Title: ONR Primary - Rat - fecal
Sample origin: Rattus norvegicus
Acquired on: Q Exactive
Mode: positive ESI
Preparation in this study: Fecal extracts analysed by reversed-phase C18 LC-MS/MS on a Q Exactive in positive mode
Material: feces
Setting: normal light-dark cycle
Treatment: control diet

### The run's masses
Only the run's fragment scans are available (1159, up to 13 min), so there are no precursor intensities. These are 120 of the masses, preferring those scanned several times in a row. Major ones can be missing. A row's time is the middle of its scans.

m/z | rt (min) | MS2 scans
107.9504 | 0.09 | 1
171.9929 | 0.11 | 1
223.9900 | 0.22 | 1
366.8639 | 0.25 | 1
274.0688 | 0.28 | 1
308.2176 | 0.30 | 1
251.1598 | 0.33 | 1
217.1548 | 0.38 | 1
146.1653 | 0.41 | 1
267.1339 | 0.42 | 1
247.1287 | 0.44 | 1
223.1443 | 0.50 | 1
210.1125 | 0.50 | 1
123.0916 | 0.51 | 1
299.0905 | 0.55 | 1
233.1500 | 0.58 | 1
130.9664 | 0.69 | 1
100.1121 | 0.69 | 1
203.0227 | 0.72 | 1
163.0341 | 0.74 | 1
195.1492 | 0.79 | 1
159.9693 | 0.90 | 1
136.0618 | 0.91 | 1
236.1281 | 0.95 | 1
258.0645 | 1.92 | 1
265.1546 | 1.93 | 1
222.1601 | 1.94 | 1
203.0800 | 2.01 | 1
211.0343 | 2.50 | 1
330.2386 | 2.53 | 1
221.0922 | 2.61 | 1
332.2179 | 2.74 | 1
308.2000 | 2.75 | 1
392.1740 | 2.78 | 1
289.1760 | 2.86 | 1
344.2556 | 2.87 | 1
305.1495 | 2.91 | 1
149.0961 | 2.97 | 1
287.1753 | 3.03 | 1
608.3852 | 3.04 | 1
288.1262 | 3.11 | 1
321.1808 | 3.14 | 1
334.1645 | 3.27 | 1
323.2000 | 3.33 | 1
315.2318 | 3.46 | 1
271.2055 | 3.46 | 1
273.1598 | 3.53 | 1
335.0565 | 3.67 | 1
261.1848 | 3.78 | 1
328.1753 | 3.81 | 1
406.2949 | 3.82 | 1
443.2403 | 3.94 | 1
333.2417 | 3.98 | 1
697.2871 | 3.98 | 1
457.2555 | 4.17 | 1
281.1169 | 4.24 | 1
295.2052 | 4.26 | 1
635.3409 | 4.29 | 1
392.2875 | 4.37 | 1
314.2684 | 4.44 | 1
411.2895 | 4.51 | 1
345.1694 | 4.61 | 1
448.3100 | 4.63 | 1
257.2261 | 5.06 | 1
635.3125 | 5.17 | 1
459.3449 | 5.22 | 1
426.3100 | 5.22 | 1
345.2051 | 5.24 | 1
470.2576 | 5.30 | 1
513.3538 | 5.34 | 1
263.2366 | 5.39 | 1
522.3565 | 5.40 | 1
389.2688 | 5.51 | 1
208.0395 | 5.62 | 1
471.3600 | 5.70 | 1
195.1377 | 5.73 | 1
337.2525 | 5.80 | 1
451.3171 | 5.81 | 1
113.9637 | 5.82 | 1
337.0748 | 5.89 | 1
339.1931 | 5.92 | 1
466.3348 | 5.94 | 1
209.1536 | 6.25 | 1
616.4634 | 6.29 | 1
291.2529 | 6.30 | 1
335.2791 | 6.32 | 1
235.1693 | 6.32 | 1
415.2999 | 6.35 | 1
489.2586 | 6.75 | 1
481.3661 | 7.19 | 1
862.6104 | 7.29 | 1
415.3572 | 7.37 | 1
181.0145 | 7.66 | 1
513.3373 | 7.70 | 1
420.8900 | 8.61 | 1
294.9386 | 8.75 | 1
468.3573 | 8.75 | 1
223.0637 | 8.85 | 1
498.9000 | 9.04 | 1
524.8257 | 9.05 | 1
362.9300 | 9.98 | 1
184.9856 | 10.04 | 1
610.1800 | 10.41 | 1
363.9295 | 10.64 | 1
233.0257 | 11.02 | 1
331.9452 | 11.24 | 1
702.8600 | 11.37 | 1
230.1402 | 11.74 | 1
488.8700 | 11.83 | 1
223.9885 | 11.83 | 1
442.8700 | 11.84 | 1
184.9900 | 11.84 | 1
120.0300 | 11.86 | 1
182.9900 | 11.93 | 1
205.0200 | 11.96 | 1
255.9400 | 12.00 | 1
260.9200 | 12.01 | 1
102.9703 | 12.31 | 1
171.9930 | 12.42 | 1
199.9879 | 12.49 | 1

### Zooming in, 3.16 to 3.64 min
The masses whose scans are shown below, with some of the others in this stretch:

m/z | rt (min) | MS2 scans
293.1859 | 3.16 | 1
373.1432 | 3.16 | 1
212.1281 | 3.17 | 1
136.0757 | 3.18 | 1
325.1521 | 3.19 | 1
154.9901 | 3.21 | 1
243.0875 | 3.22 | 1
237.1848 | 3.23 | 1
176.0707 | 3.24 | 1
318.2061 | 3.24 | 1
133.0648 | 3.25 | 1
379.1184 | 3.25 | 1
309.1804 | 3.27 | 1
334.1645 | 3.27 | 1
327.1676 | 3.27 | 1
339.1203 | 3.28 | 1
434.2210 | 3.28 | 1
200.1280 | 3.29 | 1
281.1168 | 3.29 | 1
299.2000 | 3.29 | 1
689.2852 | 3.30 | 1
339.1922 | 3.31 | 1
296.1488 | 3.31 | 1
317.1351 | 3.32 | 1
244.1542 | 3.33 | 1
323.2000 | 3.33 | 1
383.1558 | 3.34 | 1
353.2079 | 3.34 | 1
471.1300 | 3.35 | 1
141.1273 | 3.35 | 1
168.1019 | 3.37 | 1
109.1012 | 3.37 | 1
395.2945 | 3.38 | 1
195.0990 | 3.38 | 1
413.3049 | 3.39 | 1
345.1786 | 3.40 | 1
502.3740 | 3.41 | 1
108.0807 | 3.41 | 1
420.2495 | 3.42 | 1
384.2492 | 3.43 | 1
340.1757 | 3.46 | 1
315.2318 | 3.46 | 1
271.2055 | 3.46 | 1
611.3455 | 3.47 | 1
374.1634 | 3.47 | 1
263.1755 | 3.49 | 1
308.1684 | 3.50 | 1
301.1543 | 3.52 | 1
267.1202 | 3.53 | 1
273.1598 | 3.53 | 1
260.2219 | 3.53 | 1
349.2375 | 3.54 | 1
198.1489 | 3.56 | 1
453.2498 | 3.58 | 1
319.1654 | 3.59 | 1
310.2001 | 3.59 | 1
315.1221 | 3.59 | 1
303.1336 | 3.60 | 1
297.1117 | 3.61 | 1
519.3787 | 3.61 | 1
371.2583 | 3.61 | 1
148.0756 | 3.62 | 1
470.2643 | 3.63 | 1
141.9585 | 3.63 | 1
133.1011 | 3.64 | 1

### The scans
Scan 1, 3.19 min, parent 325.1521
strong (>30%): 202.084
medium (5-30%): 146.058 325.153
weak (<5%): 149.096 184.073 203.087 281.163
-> Likely formula C17H22N2O3 ([M+Na]+, ion C17H22N2NaO3+). Estimated probability 0.73.
Assigned peaks:
  325.153 = C17H22N2NaO3+ (precursor)
  202.084 = C10H13NNaO2+ (C7H9NO lost)
  146.058 = C7H9NNaO+ (C10H13NO2 lost)

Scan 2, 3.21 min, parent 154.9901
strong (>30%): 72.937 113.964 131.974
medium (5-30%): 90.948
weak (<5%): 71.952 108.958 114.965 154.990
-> Likely inorganic or metal-containing ion. Estimated probability 0.80.

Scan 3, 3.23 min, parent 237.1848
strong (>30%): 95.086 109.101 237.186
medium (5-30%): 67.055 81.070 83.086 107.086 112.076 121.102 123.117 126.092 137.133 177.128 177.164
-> Composition C15H25O2+; not identified further. Estimated probability 1.00.
Assigned peaks:
  237.186 = C15H25O2+ (precursor)
  177.164 = C13H21+ (C2H4O2 lost)
  177.128 = C12H17O+ (C3H8O lost)
  137.133 = C10H17+ (C5H8O2 lost)
  123.117 = C9H15+ (C6H10O2 lost)
  121.102 = C9H13+ (C6H12O2 lost)
  109.101 = C8H13+ (C7H12O2 lost)
  107.086 = C8H11+ (C7H14O2 lost)
  95.086 = C7H11+ (C8H14O2 lost)
  83.086 = C6H11+ (C9H14O2 lost)
  81.070 = C6H9+ (C9H16O2 lost)
  67.055 = C5H7+ (C10H18O2 lost)

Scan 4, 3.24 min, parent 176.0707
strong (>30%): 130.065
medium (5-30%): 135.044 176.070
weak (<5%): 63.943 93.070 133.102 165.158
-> [M+H]+ of C10H9NO2, probably Indole-3-acetic acid, O=C(O)Cc1c[nH]c2ccccc12. Estimated probability 0.75. Class: Indoles and derivatives.
Ranked candidates for C10H9NO2 [M+H]+:
  Indole-3-acetic acid, O=C(O)Cc1c[nH]c2ccccc12 (75%)
  not listed (25%)
Assigned peaks:
  176.070 = C10H10NO2+ (precursor)
  135.044 = C8H7O2+ (C2H3N lost)
  130.065 = C9H8N+ indolylmethyl (quinolinium)

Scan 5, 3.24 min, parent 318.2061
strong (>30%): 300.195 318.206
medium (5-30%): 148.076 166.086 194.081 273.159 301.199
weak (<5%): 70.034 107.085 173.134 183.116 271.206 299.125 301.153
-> Composition C19H28NO3+; not identified further. Estimated probability 1.00.
Assigned peaks:
  318.206 = C19H28NO3+ (precursor)
  300.195 = C19H26NO2+ (H2O lost)
  194.081 = C10H12NO3+ (C9H16 lost)
  166.086 = C9H12NO2+ (C10H16O lost)
  148.076 = C9H10NO+ (C10H18O2 lost)

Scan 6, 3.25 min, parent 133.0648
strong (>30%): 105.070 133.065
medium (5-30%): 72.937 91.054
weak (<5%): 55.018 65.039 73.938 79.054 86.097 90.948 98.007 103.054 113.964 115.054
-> Composition C9H9O+; not identified further. Estimated probability 1.00.
Assigned peaks:
  133.065 = C9H9O+ (precursor)
  105.070 = C8H9+ (CO lost)
  103.054 = C8H7+ (CH2O lost)
  91.054 = C7H7+ (C2H2O lost)
  79.054 = C6H7+ (C3H2O lost)

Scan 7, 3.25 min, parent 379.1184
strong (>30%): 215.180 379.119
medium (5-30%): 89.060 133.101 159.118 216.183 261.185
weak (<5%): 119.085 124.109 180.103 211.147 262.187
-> Likely formula C17H24O6S ([M+Na]+, ion C17H24NaO6S+). This ion alone may not settle the call. Estimated probability 0.88.
Assigned peaks:
  379.119 = C17H24NaO6S+ (precursor)
  215.180 = C16H23+ (CHNaO6S lost)
  159.118 = C12H15+
  133.101 = C10H13+
  89.060 = C4H9O2+

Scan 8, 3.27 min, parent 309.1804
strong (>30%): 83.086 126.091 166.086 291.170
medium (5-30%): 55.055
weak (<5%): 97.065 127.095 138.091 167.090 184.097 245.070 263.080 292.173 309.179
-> Best ion formula, uncertain: C16H25N2O4+. This ion alone may not settle the call. Estimated probability 0.71.
Assigned peaks:
  309.179 = C16H25N2O4+ (precursor)
  291.170 = C16H23N2O3+ (H2O lost)
  184.097 = C9H14NO3+ (C7H11NO lost)
  166.086 = C9H12NO2+ (C7H13NO2 lost)
  138.091 = C8H12NO+ (C8H13NO3 lost)
  126.091 = C7H12NO+ (C9H13NO3 lost)
  83.086 = C6H11+
  55.055 = C4H7+

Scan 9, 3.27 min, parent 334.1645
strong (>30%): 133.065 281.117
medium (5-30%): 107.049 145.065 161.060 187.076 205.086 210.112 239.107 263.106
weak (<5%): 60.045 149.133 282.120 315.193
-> Likely formula C18H20O5 ([M+NH4]+, ion C18H24NO5+). Estimated probability 0.97.
Assigned peaks:
  281.117 = C18H17O3+ (2 H2O + NH3 lost)
  263.106 = C18H15O2+
  239.107 = C16H15O2+
  210.112 = C11H16NO3+ (C7H8O2 lost)
  205.086 = C12H13O3+ (C6H11NO2 lost)
  187.076 = C12H11O2+ (C6H13NO3 lost)
  161.060 = C10H9O2+ (C8H15NO3 lost)
  145.065 = C10H9O+ (C8H15NO4 lost)
  133.065 = C9H9O+
  107.049 = C7H7O+

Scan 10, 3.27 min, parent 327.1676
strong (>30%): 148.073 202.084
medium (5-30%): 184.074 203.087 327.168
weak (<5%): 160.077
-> Best ion formula, uncertain: C17H24N2NaO3+. Estimated probability 0.69.
Assigned peaks:
  327.168 = C17H24N2NaO3+ (precursor)
  202.084 = C10H13NNaO2+ (C7H11NO lost)
  148.073 = C7H11NNaO+ (C10H13NO2 lost)

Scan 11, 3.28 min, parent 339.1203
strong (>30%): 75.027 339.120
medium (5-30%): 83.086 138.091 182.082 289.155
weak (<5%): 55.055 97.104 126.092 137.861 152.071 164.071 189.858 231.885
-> Comes out with scan 9, and together they fit one molecule, C18H20O5, as [M+NH4]+ there and [M+Na]+ here. That would make the ion C18H20NaO5+.

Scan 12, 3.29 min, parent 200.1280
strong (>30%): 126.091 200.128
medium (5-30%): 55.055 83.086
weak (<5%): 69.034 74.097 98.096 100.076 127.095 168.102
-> Composition C10H18NO3+; not identified further. Estimated probability 1.00.
Assigned peaks:
  200.128 = C10H18NO3+ (precursor)
  126.091 = C7H12NO+ (C3H6O2 lost)
  83.086 = C6H11+ (C4H7NO3 lost)
  55.055 = C4H7+ (C6H11NO3 lost)

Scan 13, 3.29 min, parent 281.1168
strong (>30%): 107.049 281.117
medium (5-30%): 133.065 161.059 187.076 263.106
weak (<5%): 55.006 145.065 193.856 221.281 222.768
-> Comes out with scan 9, and together they fit one molecule, C18H20O5, as [M+NH4]+ there and [M+H-2H2O]+ here. The ion is then C18H17O3+.
Assigned peaks:
  281.117 = C18H17O3+ (precursor)
  263.106 = C18H15O2+ (H2O lost)
  187.076 = C12H11O2+ (C6H6O lost)
  161.059 = C10H9O2+ (C8H8O lost)
  145.065 = C10H9O+ (C8H8O2 lost)
  133.065 = C9H9O+ (C9H8O2 lost)
  107.049 = C7H7O+ (C11H10O2 lost)

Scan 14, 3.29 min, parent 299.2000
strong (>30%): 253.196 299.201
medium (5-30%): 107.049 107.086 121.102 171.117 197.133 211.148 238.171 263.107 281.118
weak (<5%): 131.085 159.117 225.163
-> Best ion formula, uncertain: C20H27O2+. Estimated probability 0.50.
Assigned peaks:
  299.201 = C20H27O2+ (precursor)
  253.196 = C19H25+ (CH2O2 lost)
  238.171 = C18H22+•
  225.163 = C17H21+ (C3H6O2 lost)
  211.148 = C16H19+ (C4H8O2 lost)
  197.133 = C15H17+ (C5H10O2 lost)
  171.117 = C13H15+ (C7H12O2 lost)
  159.117 = C12H15+ (C8H12O2 lost)
  131.085 = C10H11+ (C10H16O2 lost)
  121.102 = C9H13+ (C11H14O2 lost)
  107.086 = C8H11+ (C12H16O2 lost)
  107.049 = C7H7O+ (C13H20O lost)

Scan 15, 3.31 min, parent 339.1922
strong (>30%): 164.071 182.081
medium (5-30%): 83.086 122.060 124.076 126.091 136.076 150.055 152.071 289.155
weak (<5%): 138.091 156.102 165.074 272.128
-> Composition C20H28NaO3+; not identified further. This ion alone may not settle the call. Some main peaks are unassigned, so the spectrum may be mixed.

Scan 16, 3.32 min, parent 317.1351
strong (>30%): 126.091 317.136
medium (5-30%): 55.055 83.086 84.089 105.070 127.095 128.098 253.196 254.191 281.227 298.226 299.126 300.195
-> Best ion formula, uncertain: C16H22NaO5+. This scan alone may not settle the call.

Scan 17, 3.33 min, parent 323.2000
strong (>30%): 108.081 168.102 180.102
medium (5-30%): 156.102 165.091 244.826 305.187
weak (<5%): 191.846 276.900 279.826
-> Small ions: 108.081 C7H10N+.

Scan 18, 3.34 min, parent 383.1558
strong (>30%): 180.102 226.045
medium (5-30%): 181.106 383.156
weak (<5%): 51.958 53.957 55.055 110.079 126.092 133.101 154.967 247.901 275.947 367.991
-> Tentative formulas, best first: C16H23N4O7+ 0.30.

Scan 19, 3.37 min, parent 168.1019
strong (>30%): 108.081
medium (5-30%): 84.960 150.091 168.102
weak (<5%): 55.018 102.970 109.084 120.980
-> Likely formula C9H13NO2 ([M+H]+, ion C9H14NO2+). Estimated probability 0.99.
Assigned peaks:
  168.102 = C9H14NO2+ (precursor)
  150.091 = C9H12NO+ (H2O lost)
  108.081 = C7H10N+ (C2H4O2 lost)

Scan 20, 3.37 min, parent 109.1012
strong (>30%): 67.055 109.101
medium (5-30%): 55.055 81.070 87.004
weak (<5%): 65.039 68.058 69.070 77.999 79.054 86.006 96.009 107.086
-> Composition C8H13+; not identified further. Estimated probability 1.00.
Assigned peaks:
  109.101 = C8H13+ (precursor)
  81.070 = C6H9+ (C2H4 lost)
  79.054 = C6H7+ (C2H6 lost)
  67.055 = C5H7+ (C3H6 lost)
  55.055 = C4H7+ (C4H6 lost)

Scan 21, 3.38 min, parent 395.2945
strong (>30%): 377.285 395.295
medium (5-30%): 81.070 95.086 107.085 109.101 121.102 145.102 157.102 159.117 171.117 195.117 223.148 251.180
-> Composition C27H39O2+; not identified further. Estimated probability 0.99. Class: Steroids and steroid derivatives.
Assigned peaks:
  395.295 = C27H39O2+ (precursor)
  377.285 = C27H37O+ (H2O lost)
  251.180 = C19H23+ (C8H16O2 lost)
  223.148 = C17H19+ (C10H20O2 lost)
  195.117 = C15H15+
  171.117 = C13H15+
  159.117 = C12H15+
  157.102 = C12H13+
  145.102 = C11H13+
  121.102 = C9H13+
  109.101 = C8H13+
  107.085 = C8H11+
  95.086 = C7H11+
  81.070 = C6H9+

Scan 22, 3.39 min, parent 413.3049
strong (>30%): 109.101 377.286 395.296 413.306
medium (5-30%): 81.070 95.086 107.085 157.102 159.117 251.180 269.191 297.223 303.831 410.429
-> Composition C27H41O3+; not identified further. Estimated probability 1.00. Class: Steroids and steroid derivatives.
Assigned peaks:
  413.306 = C27H41O3+ (precursor)
  395.296 = C27H39O2+ (H2O lost)
  377.286 = C27H37O+ (2 H2O lost)
  297.223 = C21H29O+ (C6H12O2 lost)
  269.191 = C19H25O+ (C8H16O2 lost)
  251.180 = C19H23+ (C8H18O3 lost)
  159.117 = C12H15+
  157.102 = C12H13+
  109.101 = C8H13+
  107.085 = C8H11+
  95.086 = C7H11+
  81.070 = C6H9+

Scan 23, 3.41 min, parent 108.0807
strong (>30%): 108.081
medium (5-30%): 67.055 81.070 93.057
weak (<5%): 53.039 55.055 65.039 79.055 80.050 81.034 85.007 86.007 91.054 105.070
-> Composition C7H10N+; not identified further. Estimated probability 1.00.
Assigned peaks:
  108.081 = C7H10N+ (precursor)
  93.057 = C6H7N+•
  91.054 = C7H7+ (NH3 lost)
  81.070 = C6H9+ (HCN lost)
  80.050 = C5H6N+ (C2H4 lost)
  79.055 = C6H7+ (CH3N lost)
  67.055 = C5H7+ (C2H3N lost)
  65.039 = C5H5+ (C2H5N lost)
  53.039 = C4H5+ (C3H5N lost)

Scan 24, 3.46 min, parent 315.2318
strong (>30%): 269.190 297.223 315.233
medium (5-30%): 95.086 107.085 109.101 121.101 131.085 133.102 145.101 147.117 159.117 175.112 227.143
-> Composition C21H31O2+; not identified further. Estimated probability 1.00.
Assigned peaks:
  315.233 = C21H31O2+ (precursor)
  297.223 = C21H29O+ (H2O lost)
  269.190 = C19H25O+ (C2H6O lost)
  227.143 = C16H19O+ (C5H12O lost)
  175.112 = C12H15O+ (C9H16O lost)
  159.117 = C12H15+ (C9H16O2 lost)
  147.117 = C11H15+ (C10H16O2 lost)
  145.101 = C11H13+ (C10H18O2 lost)
  133.102 = C10H13+ (C11H18O2 lost)
  131.085 = C10H11+ (C11H20O2 lost)
  121.101 = C9H13+ (C12H18O2 lost)
  109.101 = C8H13+
  107.085 = C8H11+
  95.086 = C7H11+

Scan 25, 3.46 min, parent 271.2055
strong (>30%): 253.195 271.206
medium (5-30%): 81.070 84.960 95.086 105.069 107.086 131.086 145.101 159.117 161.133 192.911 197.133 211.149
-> Composition C19H27O+; not identified further. Estimated probability 1.00. Class: Steroids and steroid derivatives.
Assigned peaks:
  271.206 = C19H27O+ (precursor)
  253.195 = C19H25+ (H2O lost)
  211.149 = C16H19+ (C3H8O lost)
  197.133 = C15H17+ (C4H10O lost)
  161.133 = C12H17+ (C7H10O lost)
  159.117 = C12H15+ (C7H12O lost)
  145.101 = C11H13+ (C8H14O lost)
  131.086 = C10H11+ (C9H16O lost)
  107.086 = C8H11+ (C11H16O lost)
  105.069 = C8H9+ (C11H18O lost)
  95.086 = C7H11+ (C12H16O lost)
  81.070 = C6H9+ (C13H18O lost)

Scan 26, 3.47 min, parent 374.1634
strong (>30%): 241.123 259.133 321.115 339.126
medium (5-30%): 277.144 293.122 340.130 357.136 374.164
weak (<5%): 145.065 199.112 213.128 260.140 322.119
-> Likely formula C17H24O6S ([M+NH4]+, ion C17H28NO6S+). Estimated probability 0.98.
Assigned peaks:
  374.164 = C17H28NO6S+ (precursor)
  357.136 = C17H25O6S+ (NH3 lost)
  339.126 = C17H23O5S+ (H2O + NH3 lost)
  321.115 = C17H21O4S+ (2 H2O + NH3 lost)
  293.122 = C16H21O3S+
  277.144 = C16H21O4+
  259.133 = C16H19O3+
  241.123 = C16H17O2+
  213.128 = C15H17O+

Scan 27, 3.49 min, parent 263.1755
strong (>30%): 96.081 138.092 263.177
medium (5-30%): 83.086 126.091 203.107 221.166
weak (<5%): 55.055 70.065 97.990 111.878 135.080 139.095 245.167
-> Best ion formula, uncertain: C15H23N2O2+. Estimated probability 0.58.
Assigned peaks:
  263.177 = C15H23N2O2+ (precursor)
  221.166 = C13H21N2O+ (C2H2O lost)
  203.107 = C13H15O2+ (C2H8N2 lost)
  138.092 = C8H12NO+ (C7H11NO lost)
  126.091 = C7H12NO+ (C8H11NO lost)
  96.081 = C6H10N+ (C9H13NO2 lost)
  83.086 = C6H11+ (C9H12N2O2 lost)

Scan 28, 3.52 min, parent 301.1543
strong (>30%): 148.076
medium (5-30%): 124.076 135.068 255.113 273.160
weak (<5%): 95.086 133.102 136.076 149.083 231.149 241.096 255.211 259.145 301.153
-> Composition C17H21N2O3+; not identified further. Estimated probability 1.00.
Assigned peaks:
  301.153 = C17H21N2O3+ (precursor)
  273.160 = C16H21N2O2+ (CO lost)
  259.145 = C15H19N2O2+ (C2H2O lost)
  255.113 = C15H15N2O2+ (C2H6O lost)
  148.076 = C9H10NO+ (C8H11NO2 lost)
  124.076 = C7H10NO+ (C10H11NO2 lost)

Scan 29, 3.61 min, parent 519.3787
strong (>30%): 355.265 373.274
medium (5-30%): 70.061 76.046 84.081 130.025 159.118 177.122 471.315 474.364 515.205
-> Best ion formula, uncertain: C30H51N2O5+. Estimated probability 0.71.
Assigned peaks:
  373.274 = C24H37O3+ (C6H14N2O2 lost)
  355.265 = C24H35O2+ (C6H16N2O3 lost)
  159.118 = C12H15+
  84.081 = C5H10N+

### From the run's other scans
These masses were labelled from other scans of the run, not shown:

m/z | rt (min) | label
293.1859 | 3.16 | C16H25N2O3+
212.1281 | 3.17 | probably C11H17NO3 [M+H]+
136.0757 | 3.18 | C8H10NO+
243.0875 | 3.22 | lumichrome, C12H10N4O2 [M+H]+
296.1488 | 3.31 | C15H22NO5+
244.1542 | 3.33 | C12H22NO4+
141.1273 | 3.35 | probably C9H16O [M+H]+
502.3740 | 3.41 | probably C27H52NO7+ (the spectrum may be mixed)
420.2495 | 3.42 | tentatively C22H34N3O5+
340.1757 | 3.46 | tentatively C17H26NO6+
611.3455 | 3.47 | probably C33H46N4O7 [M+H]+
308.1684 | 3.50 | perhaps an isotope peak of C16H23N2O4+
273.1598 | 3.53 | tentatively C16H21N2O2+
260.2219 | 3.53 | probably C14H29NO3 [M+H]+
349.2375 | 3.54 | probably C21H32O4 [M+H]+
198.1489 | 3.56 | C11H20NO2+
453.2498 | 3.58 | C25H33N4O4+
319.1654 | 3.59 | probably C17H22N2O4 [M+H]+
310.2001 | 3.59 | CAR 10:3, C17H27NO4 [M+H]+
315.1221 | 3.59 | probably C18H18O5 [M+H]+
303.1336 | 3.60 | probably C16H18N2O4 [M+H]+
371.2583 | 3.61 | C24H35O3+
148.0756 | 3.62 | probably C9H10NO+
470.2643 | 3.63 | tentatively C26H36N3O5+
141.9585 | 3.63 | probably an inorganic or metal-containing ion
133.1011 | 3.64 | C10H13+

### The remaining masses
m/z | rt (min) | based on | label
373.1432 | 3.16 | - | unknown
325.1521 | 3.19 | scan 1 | probably C17H22N2O3 [M+Na]+
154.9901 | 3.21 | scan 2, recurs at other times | probably an inorganic or metal-containing ion (perhaps background, or a peak's tail)
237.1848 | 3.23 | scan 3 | C15H25O2+
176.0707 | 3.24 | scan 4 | likely Indole-3-acetic acid, C10H9NO2 [M+H]+
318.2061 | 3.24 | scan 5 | C19H28NO3+
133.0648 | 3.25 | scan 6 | C9H9O+
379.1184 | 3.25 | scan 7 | probably C17H24O6S [M+Na]+
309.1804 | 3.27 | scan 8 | tentatively C16H25N2O4+
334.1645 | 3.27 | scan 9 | probably C18H20O5 [M+NH4]+
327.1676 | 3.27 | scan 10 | tentatively C17H24N2NaO3+
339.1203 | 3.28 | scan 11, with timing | probably [M+Na]+ of the molecule that gives 334.1645 (C18H20O5)
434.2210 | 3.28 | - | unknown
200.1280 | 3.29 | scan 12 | C10H18NO3+
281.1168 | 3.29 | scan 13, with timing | probably [M+H-2H2O]+ of the molecule that gives 334.1645 (C18H20O5)
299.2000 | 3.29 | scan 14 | tentatively C20H27O2+
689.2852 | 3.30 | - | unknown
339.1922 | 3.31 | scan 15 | probably C20H28NaO3+ (the spectrum may be mixed)
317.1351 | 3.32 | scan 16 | tentatively C16H22NaO5+
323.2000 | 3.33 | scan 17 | unknown
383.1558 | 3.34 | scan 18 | unknown
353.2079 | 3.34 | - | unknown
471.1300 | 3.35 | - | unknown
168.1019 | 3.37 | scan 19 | probably C9H13NO2 [M+H]+
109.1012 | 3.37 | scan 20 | C8H13+
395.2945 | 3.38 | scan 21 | C27H39O2+
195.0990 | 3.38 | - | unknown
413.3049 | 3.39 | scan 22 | C27H41O3+
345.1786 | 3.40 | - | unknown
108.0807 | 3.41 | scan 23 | C7H10N+
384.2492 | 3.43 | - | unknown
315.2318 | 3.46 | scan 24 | C21H31O2+
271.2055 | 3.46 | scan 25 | C19H27O+
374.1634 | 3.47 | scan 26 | probably C17H24O6S [M+NH4]+
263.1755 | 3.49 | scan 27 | tentatively C15H23N2O2+
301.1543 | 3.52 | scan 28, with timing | probably [M+H-H2O]+ of the molecule that gives 319.1654 (C17H22N2O4)
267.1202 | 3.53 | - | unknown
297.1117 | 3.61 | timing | probably [M+H-H2O]+ of the molecule that gives 315.1221 (C18H18O5)
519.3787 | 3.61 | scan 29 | tentatively C30H51N2O5+

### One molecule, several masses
- At 3.27 min, 3 masses probably come from one molecule, C18H20O5: 334.1645 [M+NH4]+, 339.1203 [M+Na]+ and 281.1168 [M+H-2H2O]+.
- At 3.59 min, 2 masses probably come from one molecule, C17H22N2O4: 319.1654 [M+H]+ and 301.1543 [M+H-H2O]+.
- At 3.59 min, 2 masses probably come from one molecule, C18H18O5: 315.1221 [M+H]+ and 297.1117 [M+H-H2O]+.